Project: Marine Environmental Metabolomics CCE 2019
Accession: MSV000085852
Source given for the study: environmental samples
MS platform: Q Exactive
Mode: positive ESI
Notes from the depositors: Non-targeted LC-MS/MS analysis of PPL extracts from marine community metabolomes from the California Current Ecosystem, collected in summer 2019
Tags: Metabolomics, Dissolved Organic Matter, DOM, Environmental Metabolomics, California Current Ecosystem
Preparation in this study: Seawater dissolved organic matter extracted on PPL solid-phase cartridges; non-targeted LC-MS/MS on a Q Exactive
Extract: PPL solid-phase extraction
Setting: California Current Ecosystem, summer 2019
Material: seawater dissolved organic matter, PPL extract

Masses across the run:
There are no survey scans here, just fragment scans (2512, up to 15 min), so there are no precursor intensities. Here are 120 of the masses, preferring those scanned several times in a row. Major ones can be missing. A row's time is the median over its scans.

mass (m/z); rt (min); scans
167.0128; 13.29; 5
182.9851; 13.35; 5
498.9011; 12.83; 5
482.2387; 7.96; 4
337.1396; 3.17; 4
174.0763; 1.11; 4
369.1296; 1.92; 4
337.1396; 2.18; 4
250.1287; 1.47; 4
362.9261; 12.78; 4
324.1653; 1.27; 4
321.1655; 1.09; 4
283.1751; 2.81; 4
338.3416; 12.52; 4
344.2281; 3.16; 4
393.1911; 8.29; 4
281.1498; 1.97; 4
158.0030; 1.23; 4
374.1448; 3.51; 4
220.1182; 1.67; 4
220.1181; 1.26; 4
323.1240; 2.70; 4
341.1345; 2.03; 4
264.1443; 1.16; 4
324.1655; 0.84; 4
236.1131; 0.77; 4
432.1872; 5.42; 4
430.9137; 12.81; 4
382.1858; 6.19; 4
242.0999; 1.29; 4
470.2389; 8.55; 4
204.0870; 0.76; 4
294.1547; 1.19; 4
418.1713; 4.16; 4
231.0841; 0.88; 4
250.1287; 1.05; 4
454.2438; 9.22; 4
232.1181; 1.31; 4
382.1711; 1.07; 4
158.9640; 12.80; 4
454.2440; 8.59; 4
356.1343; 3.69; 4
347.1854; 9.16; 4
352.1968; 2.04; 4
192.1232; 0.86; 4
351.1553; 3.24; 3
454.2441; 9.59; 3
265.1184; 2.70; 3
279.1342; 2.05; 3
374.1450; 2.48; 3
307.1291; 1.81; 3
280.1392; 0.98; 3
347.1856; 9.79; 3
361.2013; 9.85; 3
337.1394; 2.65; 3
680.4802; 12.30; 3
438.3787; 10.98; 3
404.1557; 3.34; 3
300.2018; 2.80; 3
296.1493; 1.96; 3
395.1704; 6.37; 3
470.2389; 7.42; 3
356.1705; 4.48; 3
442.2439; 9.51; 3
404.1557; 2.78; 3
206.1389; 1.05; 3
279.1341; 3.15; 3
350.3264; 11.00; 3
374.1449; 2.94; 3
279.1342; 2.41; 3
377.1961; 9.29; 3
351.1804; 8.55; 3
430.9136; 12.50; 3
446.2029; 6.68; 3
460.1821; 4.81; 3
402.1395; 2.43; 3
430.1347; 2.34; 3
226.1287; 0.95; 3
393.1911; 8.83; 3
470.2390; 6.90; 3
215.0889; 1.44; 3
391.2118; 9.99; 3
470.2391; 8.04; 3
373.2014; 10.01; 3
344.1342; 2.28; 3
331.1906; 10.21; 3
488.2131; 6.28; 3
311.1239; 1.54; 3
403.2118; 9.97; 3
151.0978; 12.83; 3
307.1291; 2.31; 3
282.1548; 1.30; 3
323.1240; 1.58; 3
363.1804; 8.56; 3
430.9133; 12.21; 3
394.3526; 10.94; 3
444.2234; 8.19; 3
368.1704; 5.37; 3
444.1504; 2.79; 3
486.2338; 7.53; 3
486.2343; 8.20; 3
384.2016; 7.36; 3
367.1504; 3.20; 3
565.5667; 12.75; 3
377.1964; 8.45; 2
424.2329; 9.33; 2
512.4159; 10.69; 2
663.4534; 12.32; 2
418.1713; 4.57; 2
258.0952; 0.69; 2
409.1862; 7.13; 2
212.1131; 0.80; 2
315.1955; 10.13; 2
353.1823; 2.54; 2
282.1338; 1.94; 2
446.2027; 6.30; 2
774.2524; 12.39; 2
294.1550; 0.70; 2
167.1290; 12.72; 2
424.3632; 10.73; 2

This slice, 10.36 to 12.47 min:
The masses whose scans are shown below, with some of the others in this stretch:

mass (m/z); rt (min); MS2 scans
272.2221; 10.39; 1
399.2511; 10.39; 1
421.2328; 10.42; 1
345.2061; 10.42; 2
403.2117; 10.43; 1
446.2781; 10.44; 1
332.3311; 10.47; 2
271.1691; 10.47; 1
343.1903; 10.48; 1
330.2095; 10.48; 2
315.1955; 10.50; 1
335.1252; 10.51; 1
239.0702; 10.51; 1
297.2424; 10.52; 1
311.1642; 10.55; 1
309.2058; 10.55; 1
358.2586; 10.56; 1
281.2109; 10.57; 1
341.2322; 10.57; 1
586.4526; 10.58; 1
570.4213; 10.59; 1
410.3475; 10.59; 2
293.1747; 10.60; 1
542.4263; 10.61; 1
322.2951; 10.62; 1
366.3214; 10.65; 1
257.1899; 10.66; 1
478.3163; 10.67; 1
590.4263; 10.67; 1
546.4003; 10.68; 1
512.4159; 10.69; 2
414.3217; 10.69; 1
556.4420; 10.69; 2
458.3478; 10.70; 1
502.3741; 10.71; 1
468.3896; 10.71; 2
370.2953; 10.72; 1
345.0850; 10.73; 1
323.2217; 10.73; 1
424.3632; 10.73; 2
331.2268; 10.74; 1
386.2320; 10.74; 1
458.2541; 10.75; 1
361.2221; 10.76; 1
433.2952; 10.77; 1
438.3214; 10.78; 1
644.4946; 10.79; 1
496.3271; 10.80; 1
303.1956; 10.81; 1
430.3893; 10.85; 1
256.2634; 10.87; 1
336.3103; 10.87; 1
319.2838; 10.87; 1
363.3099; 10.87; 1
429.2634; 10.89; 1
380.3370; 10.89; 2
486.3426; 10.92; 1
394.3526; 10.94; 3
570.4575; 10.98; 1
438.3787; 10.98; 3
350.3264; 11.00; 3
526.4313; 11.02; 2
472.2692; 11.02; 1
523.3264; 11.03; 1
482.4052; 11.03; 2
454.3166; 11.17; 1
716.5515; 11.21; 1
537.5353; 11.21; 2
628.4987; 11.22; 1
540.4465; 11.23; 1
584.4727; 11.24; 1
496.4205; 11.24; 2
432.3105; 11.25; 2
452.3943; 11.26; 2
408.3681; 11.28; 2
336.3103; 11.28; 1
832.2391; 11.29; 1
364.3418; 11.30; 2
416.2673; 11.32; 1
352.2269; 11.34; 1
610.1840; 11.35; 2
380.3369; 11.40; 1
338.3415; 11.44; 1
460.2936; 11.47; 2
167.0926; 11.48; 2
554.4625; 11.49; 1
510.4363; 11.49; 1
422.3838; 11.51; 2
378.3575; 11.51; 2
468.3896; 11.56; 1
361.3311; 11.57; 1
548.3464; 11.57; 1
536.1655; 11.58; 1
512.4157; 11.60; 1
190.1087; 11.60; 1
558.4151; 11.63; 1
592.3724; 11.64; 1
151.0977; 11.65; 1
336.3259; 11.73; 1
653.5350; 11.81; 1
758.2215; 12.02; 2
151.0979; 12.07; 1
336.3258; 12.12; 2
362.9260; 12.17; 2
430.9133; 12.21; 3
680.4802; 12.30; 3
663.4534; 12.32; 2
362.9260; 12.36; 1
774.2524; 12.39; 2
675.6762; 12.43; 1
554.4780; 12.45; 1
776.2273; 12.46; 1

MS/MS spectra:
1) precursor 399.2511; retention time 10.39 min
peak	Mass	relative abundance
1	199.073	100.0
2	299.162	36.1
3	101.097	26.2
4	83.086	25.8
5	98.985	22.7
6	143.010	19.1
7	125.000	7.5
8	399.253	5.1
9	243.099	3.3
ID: Putatively Tri(butoxyethyl)phosphate (C18H39O7P, [M+H]+): CCCCOCCOP(=O)(OCCOCCCC)OCCOCCCC.
Peak formulas, by exact mass:
  399.253 C18H40O7P+ precursor
  299.162 C12H28O6P+ from *OP(=O)(OCCOCCCC)OCCOCCCC
  243.099 C8H20O6P+
  199.073 C6H16O5P+
  143.010 C2H8O5P+
  125.000 C2H6O4P+
  101.097 C6H13O+ from *CCOCCCC
  98.985 H4O4P+
  83.086 C6H11+

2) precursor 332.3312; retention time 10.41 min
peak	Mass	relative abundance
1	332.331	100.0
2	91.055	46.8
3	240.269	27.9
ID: [M]+ of C23H42N: Benzyl-dimethyl-tetradecylammonium, CCCCCCCCCCCCCC[N+](C)(C)Cc1ccccc1, or an isomer much like it. Confidence 0.97. Likely class: Benzene and substituted derivatives.
Peak formulas, by exact mass:
  332.331 C23H42N+ precursor
  240.269 C16H34N+ (loss of C7H8)
  91.055 C7H7+

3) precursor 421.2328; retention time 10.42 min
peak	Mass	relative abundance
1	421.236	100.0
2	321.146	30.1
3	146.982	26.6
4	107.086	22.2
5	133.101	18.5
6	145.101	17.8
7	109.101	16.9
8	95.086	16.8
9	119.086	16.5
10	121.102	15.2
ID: Appears at about the same time as scan 1, and the two masses fit one molecule, C18H39O7P, as [M+H]+ there and [M+Na]+ here. [M+Na]+ of C18H39O7P, probably Tri(butoxyethyl)phosphate, CCCCOCCOP(=O)(OCCOCCCC)OCCOCCCC. Confidence 0.72. Likely class: Organic phosphoric acids and derivatives. This scan alone may not settle the call.
Peak formulas, by exact mass:
  421.236 C18H39NaO7P+ precursor
  321.146 C12H27NaO6P+
  146.982 C2H5NaO4P+
  145.101 C11H13+
  133.101 C10H13+
  121.102 C9H13+
  119.086 C9H11+
  109.101 C8H13+
  107.086 C8H11+
  95.086 C7H11+
Chance of each structure for C18H39O7P [M+Na]+:
  Tri(butoxyethyl)phosphate, CCCCOCCOP(=O)(OCCOCCCC)OCCOCCCC: 72%
  tris[2-(2-methylpropoxy)ethyl] phosphate, CC(C)COCCOP(=O)(OCCOCC(C)C)OCCOCC(C)C: 6%
  none of these: 22%

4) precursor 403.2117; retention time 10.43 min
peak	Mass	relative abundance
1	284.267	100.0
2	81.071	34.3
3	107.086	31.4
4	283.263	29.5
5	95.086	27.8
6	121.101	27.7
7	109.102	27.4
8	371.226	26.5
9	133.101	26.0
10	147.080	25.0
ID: Tentative composition C23H31O6+. Confidence 0.84.
Peak formulas, by exact mass:
  147.080 C10H11O+
  133.101 C10H13+
  121.101 C9H13+
  109.102 C8H13+
  107.086 C8H11+
  95.086 C7H11+
  81.071 C6H9+

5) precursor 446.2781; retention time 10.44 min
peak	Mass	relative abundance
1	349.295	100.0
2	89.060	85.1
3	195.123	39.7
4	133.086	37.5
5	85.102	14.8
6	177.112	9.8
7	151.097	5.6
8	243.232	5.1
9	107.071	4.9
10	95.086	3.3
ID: Tentatively CCCCCCCCCCCOCCOCCOCCOCCOS(=O)(=O)O or a related isomer (C19H40O8S, [M+NH4]+). Confidence 0.59. Likely class: Organic sulfuric acids and derivatives.
Peak formulas, by exact mass:
  349.295 C19H41O5+ (loss of H3NO3S)
  243.232 C15H31O2+
  195.123 C8H19O5+
  177.112 C8H17O4+
  151.097 C6H15O4+
  133.086 C6H13O3+
  107.071 C4H11O3+
  89.060 C4H9O2+
  85.102 C6H13+

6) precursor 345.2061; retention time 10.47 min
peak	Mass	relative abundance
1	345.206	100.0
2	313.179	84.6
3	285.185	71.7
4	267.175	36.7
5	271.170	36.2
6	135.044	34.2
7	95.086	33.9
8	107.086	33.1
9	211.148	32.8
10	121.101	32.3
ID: Composition C21H29O4+; not identified further. Confidence 1.00.
Peak formulas, by exact mass:
  345.206 C21H29O4+ precursor
  285.185 C19H25O2+ (loss of C2H4O2)
  271.170 C18H23O2+ (loss of C3H6O2)
  267.175 C19H23O+ (loss of C2H6O3)
  135.044 C8H7O2+
  121.101 C9H13+
  107.086 C8H11+
  95.086 C7H11+

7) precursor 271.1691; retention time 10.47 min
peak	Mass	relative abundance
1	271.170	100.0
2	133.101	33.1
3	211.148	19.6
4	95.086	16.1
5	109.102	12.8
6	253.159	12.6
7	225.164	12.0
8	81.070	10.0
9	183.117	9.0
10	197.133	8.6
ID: Composition C18H23O2+; not identified further. Confidence 1.00.
Peak formulas, by exact mass:
  271.170 C18H23O2+ precursor
  253.159 C18H21O+ (loss of H2O)
  225.164 C17H21+ (loss of CH2O2)
  211.148 C16H19+ (loss of C2H4O2)
  197.133 C15H17+ (loss of C3H6O2)
  183.117 C14H15+ (loss of C4H8O2)
  133.101 C10H13+
  109.102 C8H13+
  95.086 C7H11+
  81.070 C6H9+

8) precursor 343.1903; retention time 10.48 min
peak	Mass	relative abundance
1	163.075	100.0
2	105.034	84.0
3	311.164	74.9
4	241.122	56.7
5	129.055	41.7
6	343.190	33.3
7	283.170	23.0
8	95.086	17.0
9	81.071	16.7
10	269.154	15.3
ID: Composition C21H27O4+; not identified further. Confidence 0.99.
Peak formulas, by exact mass:
  343.190 C21H27O4+ precursor
  311.164 C20H23O3+ (loss of CH4O)
  283.170 C19H23O2+ (loss of C2H4O2)
  269.154 C18H21O2+ (loss of C3H6O2)
  241.122 C16H17O2+
  163.075 C10H11O2+
  129.055 C6H9O3+
  105.034 C7H5O+
  95.086 C7H11+
  81.071 C6H9+

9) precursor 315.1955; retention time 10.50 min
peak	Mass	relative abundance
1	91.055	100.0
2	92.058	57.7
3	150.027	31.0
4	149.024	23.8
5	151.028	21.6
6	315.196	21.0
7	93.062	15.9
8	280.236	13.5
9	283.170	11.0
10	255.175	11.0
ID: Composition C20H27O3+; not identified further. Confidence 0.98.
Peak formulas, by exact mass:
  315.196 C20H27O3+ precursor
  283.170 C19H23O2+ (loss of CH4O)
  255.175 C18H23O+ (loss of C2H4O2)
  149.024 C8H5O3+
  91.055 C7H7+

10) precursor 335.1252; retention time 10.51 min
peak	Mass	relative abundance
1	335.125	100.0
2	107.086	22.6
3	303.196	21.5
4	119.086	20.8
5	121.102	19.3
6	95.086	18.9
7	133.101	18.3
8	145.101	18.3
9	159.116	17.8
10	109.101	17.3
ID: [M+Na]+ of C19H20O4; probably Benzyl butyl phthalate, CCCCOC(=O)c1ccccc1C(=O)OCc1ccccc1 or a near isomer. Confidence 0.87. Likely class: Benzene and substituted derivatives. This ion alone may not settle the call.
Peak formulas, by exact mass:
  335.125 C19H20NaO4+ precursor
  145.101 C11H13+
  133.101 C10H13+
  121.102 C9H13+
  119.086 C9H11+
  109.101 C8H13+
  107.086 C8H11+
  95.086 C7H11+

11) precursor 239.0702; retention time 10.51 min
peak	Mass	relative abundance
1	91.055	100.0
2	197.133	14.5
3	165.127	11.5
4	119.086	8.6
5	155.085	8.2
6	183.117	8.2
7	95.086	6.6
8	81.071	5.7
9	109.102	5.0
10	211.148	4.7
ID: Tentatively Monobenzyl phthalate, O=C(O)c1ccccc1C(=O)OCc1ccccc1 or a related isomer (C15H12O4, [M+H-H2O]+). Confidence 0.54.
Peak formulas, by exact mass:
  155.085 C12H11+ (loss of C3O3)
  91.055 C7H7+

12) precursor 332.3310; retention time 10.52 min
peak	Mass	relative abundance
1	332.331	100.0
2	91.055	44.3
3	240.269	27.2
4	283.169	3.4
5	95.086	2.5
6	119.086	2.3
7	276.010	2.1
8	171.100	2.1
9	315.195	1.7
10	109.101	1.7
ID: [M]+ of C23H42N: Benzyl-dimethyl-tetradecylammonium, CCCCCCCCCCCCCC[N+](C)(C)Cc1ccccc1, or an isomer much like it. Confidence 0.91. Likely class: Benzene and substituted derivatives.
Peak formulas, by exact mass:
  332.331 C23H42N+ precursor
  240.269 C16H34N+ (loss of C7H8)
  119.086 C9H11+
  95.086 C7H11+
  91.055 C7H7+

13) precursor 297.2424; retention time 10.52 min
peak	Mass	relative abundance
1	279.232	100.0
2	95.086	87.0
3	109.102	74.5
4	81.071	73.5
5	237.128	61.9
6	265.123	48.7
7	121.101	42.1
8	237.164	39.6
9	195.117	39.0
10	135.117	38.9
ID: Composition C18H33O3+; not identified further. Confidence 1.00.
Peak formulas, by exact mass:
  279.232 C18H31O2+ (loss of H2O)
  135.117 C10H15+
  121.101 C9H13+
  109.102 C8H13+
  95.086 C7H11+
  81.071 C6H9+

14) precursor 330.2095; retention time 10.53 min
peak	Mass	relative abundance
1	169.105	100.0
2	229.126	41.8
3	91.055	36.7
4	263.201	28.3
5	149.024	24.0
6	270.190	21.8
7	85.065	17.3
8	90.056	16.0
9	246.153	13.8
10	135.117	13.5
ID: Likely formula C17H31NO3S ([M+H]+, ion C17H32NO3S+). Confidence 0.88.
Peak formulas, by exact mass:
  270.190 C15H28NOS+ (loss of C2H4O2)
  263.201 C17H27O2+
  246.153 C12H24NO2S+ (loss of C5H8O)
  229.126 C12H21O2S+
  169.105 C10H17S+
  135.117 C10H15+
  91.055 C7H7+
  90.056 C3H8NO2+
  85.065 C5H9O+

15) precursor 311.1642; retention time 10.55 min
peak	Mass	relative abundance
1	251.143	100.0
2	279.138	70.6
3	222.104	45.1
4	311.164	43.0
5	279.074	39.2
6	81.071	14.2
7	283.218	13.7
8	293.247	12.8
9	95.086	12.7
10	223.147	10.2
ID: Composition C20H23O3+; not identified further. Possibly formed in the source. Confidence 0.99.
Peak formulas, by exact mass:
  311.164 C20H23O3+ precursor
  279.138 C19H19O2+ (loss of CH4O)
  251.143 C18H19O+ (loss of C2H4O2)
  95.086 C7H11+
  81.071 C6H9+

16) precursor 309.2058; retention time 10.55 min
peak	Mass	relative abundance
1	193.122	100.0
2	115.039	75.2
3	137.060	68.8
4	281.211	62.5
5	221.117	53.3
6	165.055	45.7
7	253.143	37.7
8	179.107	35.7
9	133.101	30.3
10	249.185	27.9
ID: Composition C18H29O4+; not identified further. Confidence 1.00.
Peak formulas, by exact mass:
  281.211 C17H29O3+ (loss of CO)
  253.143 C14H21O4+ (loss of C4H8)
  249.185 C16H25O2+ (loss of C2H4O2)
  221.117 C13H17O3+ (loss of C5H12O)
  193.122 C12H17O2+
  179.107 C11H15O2+
  165.055 C9H9O3+
  137.060 C8H9O2+
  133.101 C10H13+
  115.039 C5H7O3+

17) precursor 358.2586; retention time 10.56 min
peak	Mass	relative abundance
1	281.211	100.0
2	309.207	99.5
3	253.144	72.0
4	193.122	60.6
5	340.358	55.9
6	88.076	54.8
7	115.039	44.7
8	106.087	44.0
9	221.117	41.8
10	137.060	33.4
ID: Tentative composition C19H36NO5+. Confidence 0.85.
Peak formulas, by exact mass:
  309.207 C18H29O4+
  281.211 C17H29O3+ (loss of C2H7NO2)
  193.122 C12H17O2+
  137.060 C8H9O2+
  115.039 C5H7O3+

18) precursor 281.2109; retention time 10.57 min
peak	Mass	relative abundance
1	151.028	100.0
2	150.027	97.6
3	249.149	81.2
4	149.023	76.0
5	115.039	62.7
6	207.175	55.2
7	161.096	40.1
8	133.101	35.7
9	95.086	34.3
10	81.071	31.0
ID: Tentative composition C17H29O3+.

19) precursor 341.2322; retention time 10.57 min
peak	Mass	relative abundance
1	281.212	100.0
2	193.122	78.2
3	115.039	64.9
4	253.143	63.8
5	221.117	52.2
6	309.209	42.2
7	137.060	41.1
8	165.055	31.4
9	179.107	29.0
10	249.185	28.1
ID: Likely formula C19H32O5 ([M+H]+, ion C19H33O5+). Confidence 0.90.
Peak formulas, by exact mass:
  281.212 C17H29O3+ (loss of C2H4O2)
  249.185 C16H25O2+ (loss of C3H8O3)
  193.122 C12H17O2+
  179.107 C11H15O2+
  165.055 C9H9O3+
  137.060 C8H9O2+
  115.039 C5H7O3+

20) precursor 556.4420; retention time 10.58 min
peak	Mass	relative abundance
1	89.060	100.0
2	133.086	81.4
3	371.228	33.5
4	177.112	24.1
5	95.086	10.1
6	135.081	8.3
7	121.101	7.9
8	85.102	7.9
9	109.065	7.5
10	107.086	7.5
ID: Tentatively Octaethylene glycol monododecyl ether, CCCCCCCCCCCCOCCOCCOCCOCCOCCOCCOCCOCCO or a related isomer (C28H58O9, [M+NH4]+). Confidence 0.68. Likely class: Organooxygen compounds.
Peak formulas, by exact mass:
  371.228 C16H35O9+
  177.112 C8H17O4+
  135.081 C9H11O+
  133.086 C6H13O3+
  121.101 C9H13+
  109.065 C7H9O+
  107.086 C8H11+
  95.086 C7H11+
  89.060 C4H9O2+
  85.102 C6H13+

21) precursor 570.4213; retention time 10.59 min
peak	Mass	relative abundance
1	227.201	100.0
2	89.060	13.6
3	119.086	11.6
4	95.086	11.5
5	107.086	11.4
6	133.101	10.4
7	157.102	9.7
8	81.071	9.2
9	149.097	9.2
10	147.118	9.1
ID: Likely formula C28H56O10 ([M+NH4]+, ion C28H60NO10+). Confidence 0.96.
Peak formulas, by exact mass:
  227.201 C14H27O2+
  157.102 C12H13+
  149.097 C10H13O+
  147.118 C11H15+
  133.101 C10H13+
  119.086 C9H11+
  107.086 C8H11+
  95.086 C7H11+
  89.060 C4H9O2+
  81.071 C6H9+
Chance of each structure for C28H56O10 [M+NH4]+:
  CCCCCCCCCCCC(=O)OCCOCCOCCOCCOCCOCCOCCOCCO: 49%
  none of these: 51%

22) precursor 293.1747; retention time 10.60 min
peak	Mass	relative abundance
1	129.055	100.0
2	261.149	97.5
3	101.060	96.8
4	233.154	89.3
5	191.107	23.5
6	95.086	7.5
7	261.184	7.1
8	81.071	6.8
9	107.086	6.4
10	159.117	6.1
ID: Likely formula C17H24O4 ([M+H]+, ion C17H25O4+). Confidence 0.98.
Peak formulas, by exact mass:
  261.149 C16H21O3+ (loss of CH4O)
  233.154 C15H21O2+ (loss of C2H4O2)
  191.107 C12H15O2+
  159.117 C12H15+
  129.055 C6H9O3+
  107.086 C8H11+
  101.060 C5H9O2+
  95.086 C7H11+
  81.071 C6H9+
Chance of each structure for C17H24O4 [M+H]+:
  COC(=O)CCCC(=O)c1cc(C(C)C)c(OC)cc1C: 11%
  methyl 5-(4-ethoxy-2,3,6-trimethylphenyl)-5-oxopentanoate, CCOc1cc(C)c(C(=O)CCCC(=O)OC)c(C)c1C: 6%
  none of these: 83%

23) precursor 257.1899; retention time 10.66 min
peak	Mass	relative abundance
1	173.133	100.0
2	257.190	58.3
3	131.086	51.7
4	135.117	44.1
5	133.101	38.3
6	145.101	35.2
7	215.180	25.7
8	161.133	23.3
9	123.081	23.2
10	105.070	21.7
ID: Composition C18H25O+; not identified further. Confidence 1.00.
Peak formulas, by exact mass:
  257.190 C18H25O+ precursor
  215.180 C16H23+ (loss of C2H2O)
  173.133 C13H17+ (loss of C5H8O)
  161.133 C12H17+ (loss of C6H8O)
  145.101 C11H13+
  135.117 C10H15+
  133.101 C10H13+
  131.086 C10H11+
  123.081 C8H11O+
  105.070 C8H9+

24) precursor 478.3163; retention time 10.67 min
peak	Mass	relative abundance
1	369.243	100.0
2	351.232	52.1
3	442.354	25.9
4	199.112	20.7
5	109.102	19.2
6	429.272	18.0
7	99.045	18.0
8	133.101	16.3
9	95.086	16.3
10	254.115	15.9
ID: Tentative composition C27H44NO6+. Confidence 0.88.
Peak formulas, by exact mass:
  369.243 C24H33O3+
  351.232 C24H31O2+
  254.115 C13H18O5+•
  199.112 C14H15O+
  133.101 C10H13+
  109.102 C8H13+
  99.045 C5H7O2+
  95.086 C7H11+

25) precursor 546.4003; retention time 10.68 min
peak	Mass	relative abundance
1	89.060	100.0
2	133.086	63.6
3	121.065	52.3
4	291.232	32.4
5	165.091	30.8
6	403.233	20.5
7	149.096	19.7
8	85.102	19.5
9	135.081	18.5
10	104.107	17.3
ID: Composition C29H56NO8+; not identified further. Confidence 1.00.
Peak formulas, by exact mass:
  403.233 C20H35O8+
  291.232 C19H31O2+
  165.091 C10H13O2+
  149.096 C10H13O+
  135.081 C9H11O+
  121.065 C8H9O+
  85.102 C6H13+

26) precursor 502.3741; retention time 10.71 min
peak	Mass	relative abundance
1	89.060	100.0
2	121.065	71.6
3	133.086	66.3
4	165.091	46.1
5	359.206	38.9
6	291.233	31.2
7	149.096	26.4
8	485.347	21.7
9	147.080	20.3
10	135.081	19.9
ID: Composition C27H52NO7+; not identified further. Confidence 1.00. Likely class: Benzene and substituted derivatives.
Peak formulas, by exact mass:
  485.347 C27H49O7+ (loss of NH3)
  165.091 C10H13O2+
  149.096 C10H13O+
  147.080 C10H11O+
  135.081 C9H11O+
  121.065 C8H9O+

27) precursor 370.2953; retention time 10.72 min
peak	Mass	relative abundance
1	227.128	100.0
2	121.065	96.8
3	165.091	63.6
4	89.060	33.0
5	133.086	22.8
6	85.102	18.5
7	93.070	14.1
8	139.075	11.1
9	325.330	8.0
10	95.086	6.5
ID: Likely formula C21H36O4 ([M+NH4]+, ion C21H40NO4+). Confidence 0.97. Likely class: Phenol ethers.
Peak formulas, by exact mass:
  227.128 C12H19O4+
  165.091 C10H13O2+
  139.075 C8H11O2+
  121.065 C8H9O+
  95.086 C7H11+
  93.070 C7H9+
  85.102 C6H13+
Chance of each structure for C21H36O4 [M+NH4]+:
  CCCCCCC(C)(C)c1ccc(OCCOCCOCCO)cc1: 29%
  none of these: 71%

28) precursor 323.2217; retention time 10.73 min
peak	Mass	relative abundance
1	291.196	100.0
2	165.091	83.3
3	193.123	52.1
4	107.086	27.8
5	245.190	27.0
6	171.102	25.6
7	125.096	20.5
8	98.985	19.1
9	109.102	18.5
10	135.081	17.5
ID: Likely formula C19H30O4 ([M+H]+, ion C19H31O4+). Confidence 0.97.
Peak formulas, by exact mass:
  291.196 C18H27O3+ (loss of CH4O)
  245.190 C17H25O+ (loss of C2H6O3)
  193.123 C12H17O2+
  171.102 C9H15O3+
  165.091 C10H13O2+
  135.081 C9H11O+
  125.096 C8H13O+
  109.102 C8H13+
  107.086 C8H11+

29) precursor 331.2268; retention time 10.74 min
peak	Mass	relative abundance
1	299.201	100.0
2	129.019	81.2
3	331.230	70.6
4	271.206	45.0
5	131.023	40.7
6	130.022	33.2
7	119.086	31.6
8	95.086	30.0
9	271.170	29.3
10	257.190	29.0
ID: Composition C21H31O3+; not identified further. Confidence 0.99.
Peak formulas, by exact mass:
  331.230 C21H31O3+ precursor
  299.201 C20H27O2+ (loss of CH4O)
  271.206 C19H27O+ (loss of C2H4O2)
  271.170 C18H23O2+ (loss of C3H8O)
  257.190 C18H25O+ (loss of C3H6O2)
  119.086 C9H11+
  95.086 C7H11+

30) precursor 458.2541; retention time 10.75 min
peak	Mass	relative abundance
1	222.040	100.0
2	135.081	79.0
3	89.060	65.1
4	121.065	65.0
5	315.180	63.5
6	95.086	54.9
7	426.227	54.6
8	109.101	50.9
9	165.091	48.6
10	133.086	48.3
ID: Tentative composition C26H36NO6+. Confidence 0.75.
Peak formulas, by exact mass:
  315.180 C16H27O6+
  222.040 C10H8NO5+
  165.091 C10H13O2+
  135.081 C9H11O+
  121.065 C8H9O+
  109.101 C8H13+
  95.086 C7H11+

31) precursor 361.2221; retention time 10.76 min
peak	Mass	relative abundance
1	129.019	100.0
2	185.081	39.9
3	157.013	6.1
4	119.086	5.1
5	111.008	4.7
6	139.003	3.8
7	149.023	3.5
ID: [M+H]+ of C18H32O7: Tributyl citrate, CCCCOC(=O)CC(O)(CC(=O)OCCCC)C(=O)OCCCC, or an isomer much like it. Confidence 0.98. Likely class: Carboxylic acids and derivatives.
Peak formulas, by exact mass:
  185.081 C9H13O4+
  157.013 C6H5O5+
  129.019 C5H5O4+
  119.086 C9H11+
  111.008 C5H3O3+
Chance of each structure for C18H32O7 [M+H]+:
  Tributyl citrate, CCCCOC(=O)CC(O)(CC(=O)OCCCC)C(=O)OCCCC: 29%
  tris(2-methylpropyl) 2-hydroxypropane-1,2,3-tricarboxylate, CC(C)COC(=O)CC(O)(CC(=O)OCC(C)C)C(=O)OCC(C)C: 4%
  none of these: 67%

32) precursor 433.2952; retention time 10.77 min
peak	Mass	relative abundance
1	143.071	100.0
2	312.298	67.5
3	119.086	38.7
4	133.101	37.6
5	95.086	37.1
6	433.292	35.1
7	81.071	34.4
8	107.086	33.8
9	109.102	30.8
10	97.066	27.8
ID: Composition C26H41O5+; not identified further. Confidence 1.00.
Peak formulas, by exact mass:
  433.292 C26H41O5+ precursor
  143.071 C7H11O3+
  133.101 C10H13+
  119.086 C9H11+
  109.102 C8H13+
  107.086 C8H11+
  97.066 C6H9O+
  95.086 C7H11+
  81.071 C6H9+

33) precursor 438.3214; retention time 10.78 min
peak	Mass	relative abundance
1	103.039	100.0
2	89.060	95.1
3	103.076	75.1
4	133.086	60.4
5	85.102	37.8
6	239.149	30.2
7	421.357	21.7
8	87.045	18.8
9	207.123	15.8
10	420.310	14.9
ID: Composition C25H44NO5+; not identified further. Confidence 0.93.
Peak formulas, by exact mass:
  207.123 C9H19O5+
  103.076 C5H11O2+
  103.039 C4H7O3+
  87.045 C4H7O2+
  85.102 C6H13+

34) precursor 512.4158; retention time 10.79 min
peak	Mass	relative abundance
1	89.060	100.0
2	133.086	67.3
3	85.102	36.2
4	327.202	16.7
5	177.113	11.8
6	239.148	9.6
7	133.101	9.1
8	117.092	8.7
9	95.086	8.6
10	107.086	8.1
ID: Likely formula C26H54O8 ([M+NH4]+, ion C26H58NO8+). Confidence 0.94. Likely class: Organooxygen compounds.
Peak formulas, by exact mass:
  327.202 C14H31O8+
  177.113 C8H17O4+
  133.101 C10H13+
  133.086 C6H13O3+
  117.092 C6H13O2+
  107.086 C8H11+
  95.086 C7H11+
  89.060 C4H9O2+
  85.102 C6H13+

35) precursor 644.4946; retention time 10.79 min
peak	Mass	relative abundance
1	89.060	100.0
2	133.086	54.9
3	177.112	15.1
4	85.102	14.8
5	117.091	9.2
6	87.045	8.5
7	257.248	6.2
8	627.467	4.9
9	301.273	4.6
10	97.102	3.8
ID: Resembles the [M+NH4]+ spectrum of Polidocanol (CCCCCCCCCCCCOCCOCCOCCOCCOCCOCCOCCOCCOCCO, m/z 600.4681); the precursor differs by +C2H4O. Formula C32H66O11, [M+NH4]+. Treat the relationship as a lead only.
Peak formulas, by exact mass:
  257.248 C16H33O2+
  177.112 C8H17O4+
  133.086 C6H13O3+
  117.091 C6H13O2+
  97.102 C7H13+
  89.060 C4H9O2+
  87.045 C4H7O2+
  85.102 C6H13+

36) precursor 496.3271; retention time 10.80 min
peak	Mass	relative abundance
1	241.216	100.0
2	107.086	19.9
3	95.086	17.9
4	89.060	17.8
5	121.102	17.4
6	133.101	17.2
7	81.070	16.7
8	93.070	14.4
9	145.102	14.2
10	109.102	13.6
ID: Composition C27H46NO7+; not identified further. Confidence 0.91.
Peak formulas, by exact mass:
  241.216 C15H29O2+
  145.102 C11H13+
  133.101 C10H13+
  121.102 C9H13+
  109.102 C8H13+
  107.086 C8H11+
  95.086 C7H11+
  93.070 C7H9+
  81.070 C6H9+

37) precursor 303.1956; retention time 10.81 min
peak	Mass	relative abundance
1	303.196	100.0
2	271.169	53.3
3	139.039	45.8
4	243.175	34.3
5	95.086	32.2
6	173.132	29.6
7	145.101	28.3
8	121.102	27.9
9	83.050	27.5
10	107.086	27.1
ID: Composition C19H27O3+; not identified further. Confidence 1.00.
Peak formulas, by exact mass:
  303.196 C19H27O3+ precursor
  271.169 C18H23O2+ (loss of CH4O)
  243.175 C17H23O+ (loss of C2H4O2)
  173.132 C13H17+
  145.101 C11H13+
  139.039 C7H7O3+
  121.102 C9H13+
  107.086 C8H11+
  95.086 C7H11+
  83.050 C5H7O+

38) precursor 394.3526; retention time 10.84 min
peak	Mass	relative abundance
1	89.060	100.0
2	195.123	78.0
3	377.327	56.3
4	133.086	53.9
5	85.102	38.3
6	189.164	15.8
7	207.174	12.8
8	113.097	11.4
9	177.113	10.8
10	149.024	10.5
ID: Likely formula C21H44O5 ([M+NH4]+, ion C21H48NO5+). Confidence 0.95. Likely class: Organooxygen compounds.
Peak formulas, by exact mass:
  377.327 C21H45O5+ (loss of NH3)
  207.174 C14H23O+
  195.123 C8H19O5+
  189.164 C14H21+
  113.097 C7H13O+
  85.102 C6H13+
Chance of each structure for C21H44O5 [M+NH4]+:
  2-[2-[2-(2-tridecoxyethoxy)ethoxy]ethoxy]ethanol, CCCCCCCCCCCCCOCCOCCOCCOCCO: 39%
  2-[2-[2-[2-(11-methyldodecoxy)ethoxy]ethoxy]ethoxy]ethanol, CC(C)CCCCCCCCCCOCCOCCOCCOCCO: 11%
  CCCCCCCCCC(C)CCOCCOCCOCCOCCO (in silico): 3%
  none of these: 47%

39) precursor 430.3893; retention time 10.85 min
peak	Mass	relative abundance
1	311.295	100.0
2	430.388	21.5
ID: Composition C25H52NO4+; not identified further. Confidence 0.93. Likely class: Fatty Acyls.
Peak formulas, by exact mass:
  430.388 C25H52NO4+ precursor
  311.295 C20H39O2+

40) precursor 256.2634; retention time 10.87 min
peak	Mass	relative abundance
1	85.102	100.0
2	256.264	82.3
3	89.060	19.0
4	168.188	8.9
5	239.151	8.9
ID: Composition C16H34NO+; not identified further. Confidence 0.99.
Peak formulas, by exact mass:
  256.264 C16H34NO+ precursor
  85.102 C6H13+

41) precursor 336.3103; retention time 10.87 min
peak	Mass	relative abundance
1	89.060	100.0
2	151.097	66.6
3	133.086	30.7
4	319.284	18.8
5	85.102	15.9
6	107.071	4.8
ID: [M+NH4]+ of C18H38O4; probably Triethylene Glycol Monododecyl Ether, CCCCCCCCCCCCOCCOCCOCCO or a near isomer. Confidence 0.72. Likely class: Organooxygen compounds.
Peak formulas, by exact mass:
  319.284 C18H39O4+ (loss of NH3)
  151.097 C6H15O4+
  107.071 C4H11O3+
  85.102 C6H13+

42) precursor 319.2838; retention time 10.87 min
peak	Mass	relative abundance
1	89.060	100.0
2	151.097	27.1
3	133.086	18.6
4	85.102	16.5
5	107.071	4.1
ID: Appears at about the same time as scan 41, and together they fit one molecule, C18H38O4, as [M+NH4]+ there and [M+H]+ here. Level 3: C18H38O4 | [M+H]+ | Triethylene Glycol Monododecyl Ether or isomer | CCCCCCCCCCCCOCCOCCOCCO The spectrum does not place double bonds or branches.
Peak formulas, by exact mass:
  151.097 C6H15O4+
  107.071 C4H11O3+
  85.102 C6H13+

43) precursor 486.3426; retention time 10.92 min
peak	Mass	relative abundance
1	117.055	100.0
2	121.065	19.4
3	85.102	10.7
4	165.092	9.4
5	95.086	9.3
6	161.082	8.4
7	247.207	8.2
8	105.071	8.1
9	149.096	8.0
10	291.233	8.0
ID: Tentatively CCCCCCCCCc1ccc(OCCOCCOCCOCCOCC(=O)OC)cc1 or a related isomer (C26H44O7, [M+NH4]+). Confidence 0.51.
Peak formulas, by exact mass:
  291.233 C19H31O2+
  247.207 C17H27O+
  165.092 C10H13O2+
  161.082 C7H13O4+
  149.096 C10H13O+
  121.065 C8H9O+
  117.055 C5H9O3+
  105.071 C8H9+
  95.086 C7H11+
  85.102 C6H13+

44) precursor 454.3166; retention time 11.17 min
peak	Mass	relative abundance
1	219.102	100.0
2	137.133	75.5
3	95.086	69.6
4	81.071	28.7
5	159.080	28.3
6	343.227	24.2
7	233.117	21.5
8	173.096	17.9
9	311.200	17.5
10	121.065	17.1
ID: Likely formula C25H40O6 ([M+NH4]+, ion C25H44NO6+). Confidence 0.97.
Peak formulas, by exact mass:
  343.227 C22H31O3+
  219.102 C13H15O3+
  173.096 C12H13O+
  159.080 C11H11O+
  137.133 C10H17+
  121.065 C8H9O+
  95.086 C7H11+
  81.071 C6H9+

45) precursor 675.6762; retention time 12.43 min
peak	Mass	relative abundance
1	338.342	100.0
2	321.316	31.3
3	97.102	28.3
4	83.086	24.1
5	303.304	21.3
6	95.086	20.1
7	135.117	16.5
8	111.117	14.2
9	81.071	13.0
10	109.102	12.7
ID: Composition C44H87N2O2+; not identified further. Confidence 0.99. Likely class: Fatty Acyls.
Peak formulas, by exact mass:
  338.342 C22H44NO+
  321.316 C22H41O+
  135.117 C10H15+
  111.117 C8H15+
  109.102 C8H13+
  97.102 C7H13+
  95.086 C7H11+
  83.086 C6H11+
  81.071 C6H9+

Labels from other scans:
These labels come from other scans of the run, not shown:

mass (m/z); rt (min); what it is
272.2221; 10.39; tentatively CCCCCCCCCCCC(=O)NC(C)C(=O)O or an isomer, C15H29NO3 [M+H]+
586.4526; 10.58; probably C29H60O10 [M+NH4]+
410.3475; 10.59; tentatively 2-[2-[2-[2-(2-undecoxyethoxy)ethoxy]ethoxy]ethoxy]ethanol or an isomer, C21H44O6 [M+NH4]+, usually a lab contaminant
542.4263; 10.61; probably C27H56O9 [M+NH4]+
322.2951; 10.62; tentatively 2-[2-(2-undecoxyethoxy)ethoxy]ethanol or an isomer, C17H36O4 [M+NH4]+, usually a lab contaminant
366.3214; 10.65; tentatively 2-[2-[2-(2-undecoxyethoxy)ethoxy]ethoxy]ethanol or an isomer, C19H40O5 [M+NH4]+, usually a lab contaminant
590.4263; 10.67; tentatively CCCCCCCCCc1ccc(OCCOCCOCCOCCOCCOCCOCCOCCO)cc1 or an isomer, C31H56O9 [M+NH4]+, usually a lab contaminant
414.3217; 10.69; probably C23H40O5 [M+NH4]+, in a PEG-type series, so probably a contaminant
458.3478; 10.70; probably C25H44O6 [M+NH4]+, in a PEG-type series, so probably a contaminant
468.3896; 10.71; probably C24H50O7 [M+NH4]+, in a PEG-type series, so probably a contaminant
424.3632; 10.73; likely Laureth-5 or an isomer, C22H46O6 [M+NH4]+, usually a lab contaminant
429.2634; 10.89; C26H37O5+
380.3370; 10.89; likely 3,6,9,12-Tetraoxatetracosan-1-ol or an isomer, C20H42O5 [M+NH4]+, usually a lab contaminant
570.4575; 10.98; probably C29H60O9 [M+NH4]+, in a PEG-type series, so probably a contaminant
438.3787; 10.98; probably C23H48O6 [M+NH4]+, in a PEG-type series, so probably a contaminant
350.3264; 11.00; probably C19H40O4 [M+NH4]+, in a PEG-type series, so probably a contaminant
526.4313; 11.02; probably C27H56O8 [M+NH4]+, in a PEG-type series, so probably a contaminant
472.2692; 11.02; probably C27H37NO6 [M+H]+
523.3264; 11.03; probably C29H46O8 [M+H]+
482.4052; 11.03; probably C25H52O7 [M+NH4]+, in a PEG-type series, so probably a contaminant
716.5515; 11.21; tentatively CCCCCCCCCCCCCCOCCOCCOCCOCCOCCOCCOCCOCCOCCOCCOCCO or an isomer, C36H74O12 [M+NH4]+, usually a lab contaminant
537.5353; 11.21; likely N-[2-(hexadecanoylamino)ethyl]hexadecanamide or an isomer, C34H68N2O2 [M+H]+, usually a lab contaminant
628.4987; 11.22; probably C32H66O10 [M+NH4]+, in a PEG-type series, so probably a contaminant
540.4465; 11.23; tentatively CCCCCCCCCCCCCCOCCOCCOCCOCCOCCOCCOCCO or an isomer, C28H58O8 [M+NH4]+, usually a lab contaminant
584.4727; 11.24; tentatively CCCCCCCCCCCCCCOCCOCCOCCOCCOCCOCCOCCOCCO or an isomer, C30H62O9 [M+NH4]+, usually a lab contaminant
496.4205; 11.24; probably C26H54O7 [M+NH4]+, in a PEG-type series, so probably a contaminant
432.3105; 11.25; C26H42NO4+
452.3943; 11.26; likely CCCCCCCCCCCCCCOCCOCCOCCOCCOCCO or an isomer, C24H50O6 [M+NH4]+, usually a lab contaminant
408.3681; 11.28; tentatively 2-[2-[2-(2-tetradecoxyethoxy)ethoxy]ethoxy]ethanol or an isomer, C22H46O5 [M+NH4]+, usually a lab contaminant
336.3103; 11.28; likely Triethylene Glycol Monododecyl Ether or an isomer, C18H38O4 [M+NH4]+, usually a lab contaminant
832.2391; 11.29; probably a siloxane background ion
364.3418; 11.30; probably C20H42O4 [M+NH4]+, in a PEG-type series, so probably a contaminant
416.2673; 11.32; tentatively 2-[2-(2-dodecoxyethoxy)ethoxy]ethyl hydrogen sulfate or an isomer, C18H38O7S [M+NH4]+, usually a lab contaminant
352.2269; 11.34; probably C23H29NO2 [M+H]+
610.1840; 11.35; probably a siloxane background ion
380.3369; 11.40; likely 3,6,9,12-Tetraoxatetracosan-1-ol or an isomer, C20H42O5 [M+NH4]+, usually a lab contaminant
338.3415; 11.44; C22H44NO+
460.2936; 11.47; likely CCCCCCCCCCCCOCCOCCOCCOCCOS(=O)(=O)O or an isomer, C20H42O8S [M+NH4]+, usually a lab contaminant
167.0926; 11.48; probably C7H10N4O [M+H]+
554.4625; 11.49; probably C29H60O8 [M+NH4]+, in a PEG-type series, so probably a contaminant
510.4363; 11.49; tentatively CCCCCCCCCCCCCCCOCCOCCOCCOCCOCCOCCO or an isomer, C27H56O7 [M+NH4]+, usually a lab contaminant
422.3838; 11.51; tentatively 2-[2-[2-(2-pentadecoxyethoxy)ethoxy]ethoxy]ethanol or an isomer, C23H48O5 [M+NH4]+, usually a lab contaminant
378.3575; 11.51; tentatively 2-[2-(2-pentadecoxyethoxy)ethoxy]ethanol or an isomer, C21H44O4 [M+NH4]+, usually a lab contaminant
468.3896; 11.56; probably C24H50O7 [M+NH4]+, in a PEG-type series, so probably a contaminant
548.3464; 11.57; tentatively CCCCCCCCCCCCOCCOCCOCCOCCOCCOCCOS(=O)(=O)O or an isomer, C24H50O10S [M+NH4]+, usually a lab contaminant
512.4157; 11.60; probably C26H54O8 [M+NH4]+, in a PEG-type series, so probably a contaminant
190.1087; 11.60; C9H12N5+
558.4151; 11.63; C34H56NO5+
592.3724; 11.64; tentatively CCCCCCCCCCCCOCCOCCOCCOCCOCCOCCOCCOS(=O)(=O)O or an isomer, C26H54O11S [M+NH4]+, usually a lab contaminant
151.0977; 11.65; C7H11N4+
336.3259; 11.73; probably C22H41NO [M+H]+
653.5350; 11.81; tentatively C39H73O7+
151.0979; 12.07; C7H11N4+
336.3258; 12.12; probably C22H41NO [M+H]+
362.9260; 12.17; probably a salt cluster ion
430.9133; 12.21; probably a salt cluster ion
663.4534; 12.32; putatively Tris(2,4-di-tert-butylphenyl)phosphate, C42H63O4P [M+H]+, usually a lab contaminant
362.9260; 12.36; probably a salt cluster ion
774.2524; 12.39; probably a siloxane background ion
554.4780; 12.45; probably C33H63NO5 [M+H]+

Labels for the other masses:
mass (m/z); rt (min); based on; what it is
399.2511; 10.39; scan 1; putatively Tri(butoxyethyl)phosphate, C18H39O7P [M+H]+, usually a lab contaminant
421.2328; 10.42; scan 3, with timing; probably [M+Na]+ of the molecule that gives 399.2511 (putatively Tri(butoxyethyl)phosphate), usually a lab contaminant
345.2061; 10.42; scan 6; C21H29O4+
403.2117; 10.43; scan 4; tentatively C23H31O6+
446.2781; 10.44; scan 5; tentatively CCCCCCCCCCCOCCOCCOCCOCCOS(=O)(=O)O or an isomer, C19H40O8S [M+NH4]+, usually a lab contaminant
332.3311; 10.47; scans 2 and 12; Benzyl-dimethyl-tetradecylammonium or an isomer, C23H42N [M]+, usually a lab contaminant
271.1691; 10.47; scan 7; C18H23O2+
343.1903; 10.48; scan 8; C21H27O4+
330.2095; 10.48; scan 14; probably C17H31NO3S [M+H]+
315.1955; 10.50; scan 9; C20H27O3+
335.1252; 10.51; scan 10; likely Benzyl butyl phthalate or an isomer, C19H20O4 [M+Na]+, usually a lab contaminant
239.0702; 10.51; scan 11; tentatively Monobenzyl phthalate or an isomer, C15H12O4 [M+H-H2O]+, usually a lab contaminant
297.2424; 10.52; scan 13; C18H33O3+
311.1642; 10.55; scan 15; C20H23O3+
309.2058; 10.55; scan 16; C18H29O4+
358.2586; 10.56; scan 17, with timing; probably [M+NH4]+ of the molecule that gives 341.2322 (C19H32O5)
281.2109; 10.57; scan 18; tentatively C17H29O3+
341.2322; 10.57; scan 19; probably C19H32O5 [M+H]+
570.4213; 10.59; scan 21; probably C28H56O10 [M+NH4]+
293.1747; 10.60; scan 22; probably C17H24O4 [M+H]+
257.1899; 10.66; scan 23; C18H25O+
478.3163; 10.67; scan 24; tentatively C27H44NO6+
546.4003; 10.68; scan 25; C29H56NO8+, in a PEG-type series, so probably a contaminant
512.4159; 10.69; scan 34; probably C26H54O8 [M+NH4]+, in a PEG-type series, so probably a contaminant
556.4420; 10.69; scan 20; tentatively Octaethylene glycol monododecyl ether or an isomer, C28H58O9 [M+NH4]+, usually a lab contaminant
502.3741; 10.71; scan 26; C27H52NO7+, in a PEG-type series, so probably a contaminant
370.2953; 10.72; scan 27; probably C21H36O4 [M+NH4]+, in a PEG-type series, so probably a contaminant
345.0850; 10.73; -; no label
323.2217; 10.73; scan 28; probably C19H30O4 [M+H]+
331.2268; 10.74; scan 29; C21H31O3+
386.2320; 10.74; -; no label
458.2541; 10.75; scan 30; tentatively C26H36NO6+
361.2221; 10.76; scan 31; Tributyl citrate or an isomer, C18H32O7 [M+H]+, usually a lab contaminant
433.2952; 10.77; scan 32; C26H41O5+
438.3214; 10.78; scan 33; C25H44NO5+
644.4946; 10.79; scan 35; probably C32H66O11 [M+NH4]+, in a PEG-type series, so probably a contaminant
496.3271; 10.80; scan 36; C27H46NO7+
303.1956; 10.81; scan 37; C19H27O3+
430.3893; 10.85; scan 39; C25H52NO4+
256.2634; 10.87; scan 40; C16H34NO+
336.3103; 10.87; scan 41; likely Triethylene Glycol Monododecyl Ether or an isomer, C18H38O4 [M+NH4]+, usually a lab contaminant
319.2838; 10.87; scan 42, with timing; probably [M+H]+ of the molecule that gives 336.3103 (likely Triethylene Glycol Monododecyl Ether or an isomer), usually a lab contaminant
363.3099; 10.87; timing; probably [M+H]+ of the molecule that gives 380.3370 (likely 3,6,9,12-Tetraoxatetracosan-1-ol or an isomer), usually a lab contaminant
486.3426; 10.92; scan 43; tentatively CCCCCCCCCc1ccc(OCCOCCOCCOCCOCC(=O)OC)cc1 or an isomer, C26H44O7 [M+NH4]+, usually a lab contaminant
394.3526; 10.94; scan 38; probably C21H44O5 [M+NH4]+, in a PEG-type series, so probably a contaminant
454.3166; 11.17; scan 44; probably C25H40O6 [M+NH4]+
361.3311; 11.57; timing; probably [M+H]+ of the molecule that gives 378.3575 (tentatively 2-[2-(2-pentadecoxyethoxy)ethoxy]ethanol or an isomer), usually a lab contaminant
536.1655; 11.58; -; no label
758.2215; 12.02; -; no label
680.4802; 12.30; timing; probably [M+NH4]+ of the molecule that gives 663.4534 (putatively Tris(2,4-di-tert-butylphenyl)phosphate), usually a lab contaminant
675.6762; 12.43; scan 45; C44H87N2O2+
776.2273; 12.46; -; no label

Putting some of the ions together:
- At 10.39 min, 2 masses probably come from one molecule, putatively Tri(butoxyethyl)phosphate (C18H39O7P), usually a lab contaminant: 399.2511 [M+H]+ and 421.2328 [M+Na]+.
- At 10.57 min, 2 masses probably come from one molecule, C19H32O5: 341.2322 [M+H]+ and 358.2586 [M+NH4]+.
- At 10.87 min, 2 masses probably come from one molecule, likely Triethylene Glycol Monododecyl Ether or an isomer (C18H38O4), usually a lab contaminant: 336.3103 [M+NH4]+ and 319.2838 [M+H]+.
- At 10.89 min, 2 masses probably come from one molecule, likely 3,6,9,12-Tetraoxatetracosan-1-ol or an isomer (C20H42O5), usually a lab contaminant: 380.3370 [M+NH4]+ and 363.3099 [M+H]+.
- At 11.51 min, 2 masses probably come from one molecule, tentatively 2-[2-(2-pentadecoxyethoxy)ethoxy]ethanol or an isomer (C21H44O4), usually a lab contaminant: 378.3575 [M+NH4]+ and 361.3311 [M+H]+.
- At 12.32 min, 2 masses probably come from one molecule, putatively Tris(2,4-di-tert-butylphenyl)phosphate (C42H63O4P), usually a lab contaminant: 663.4534 [M+H]+ and 680.4802 [M+NH4]+.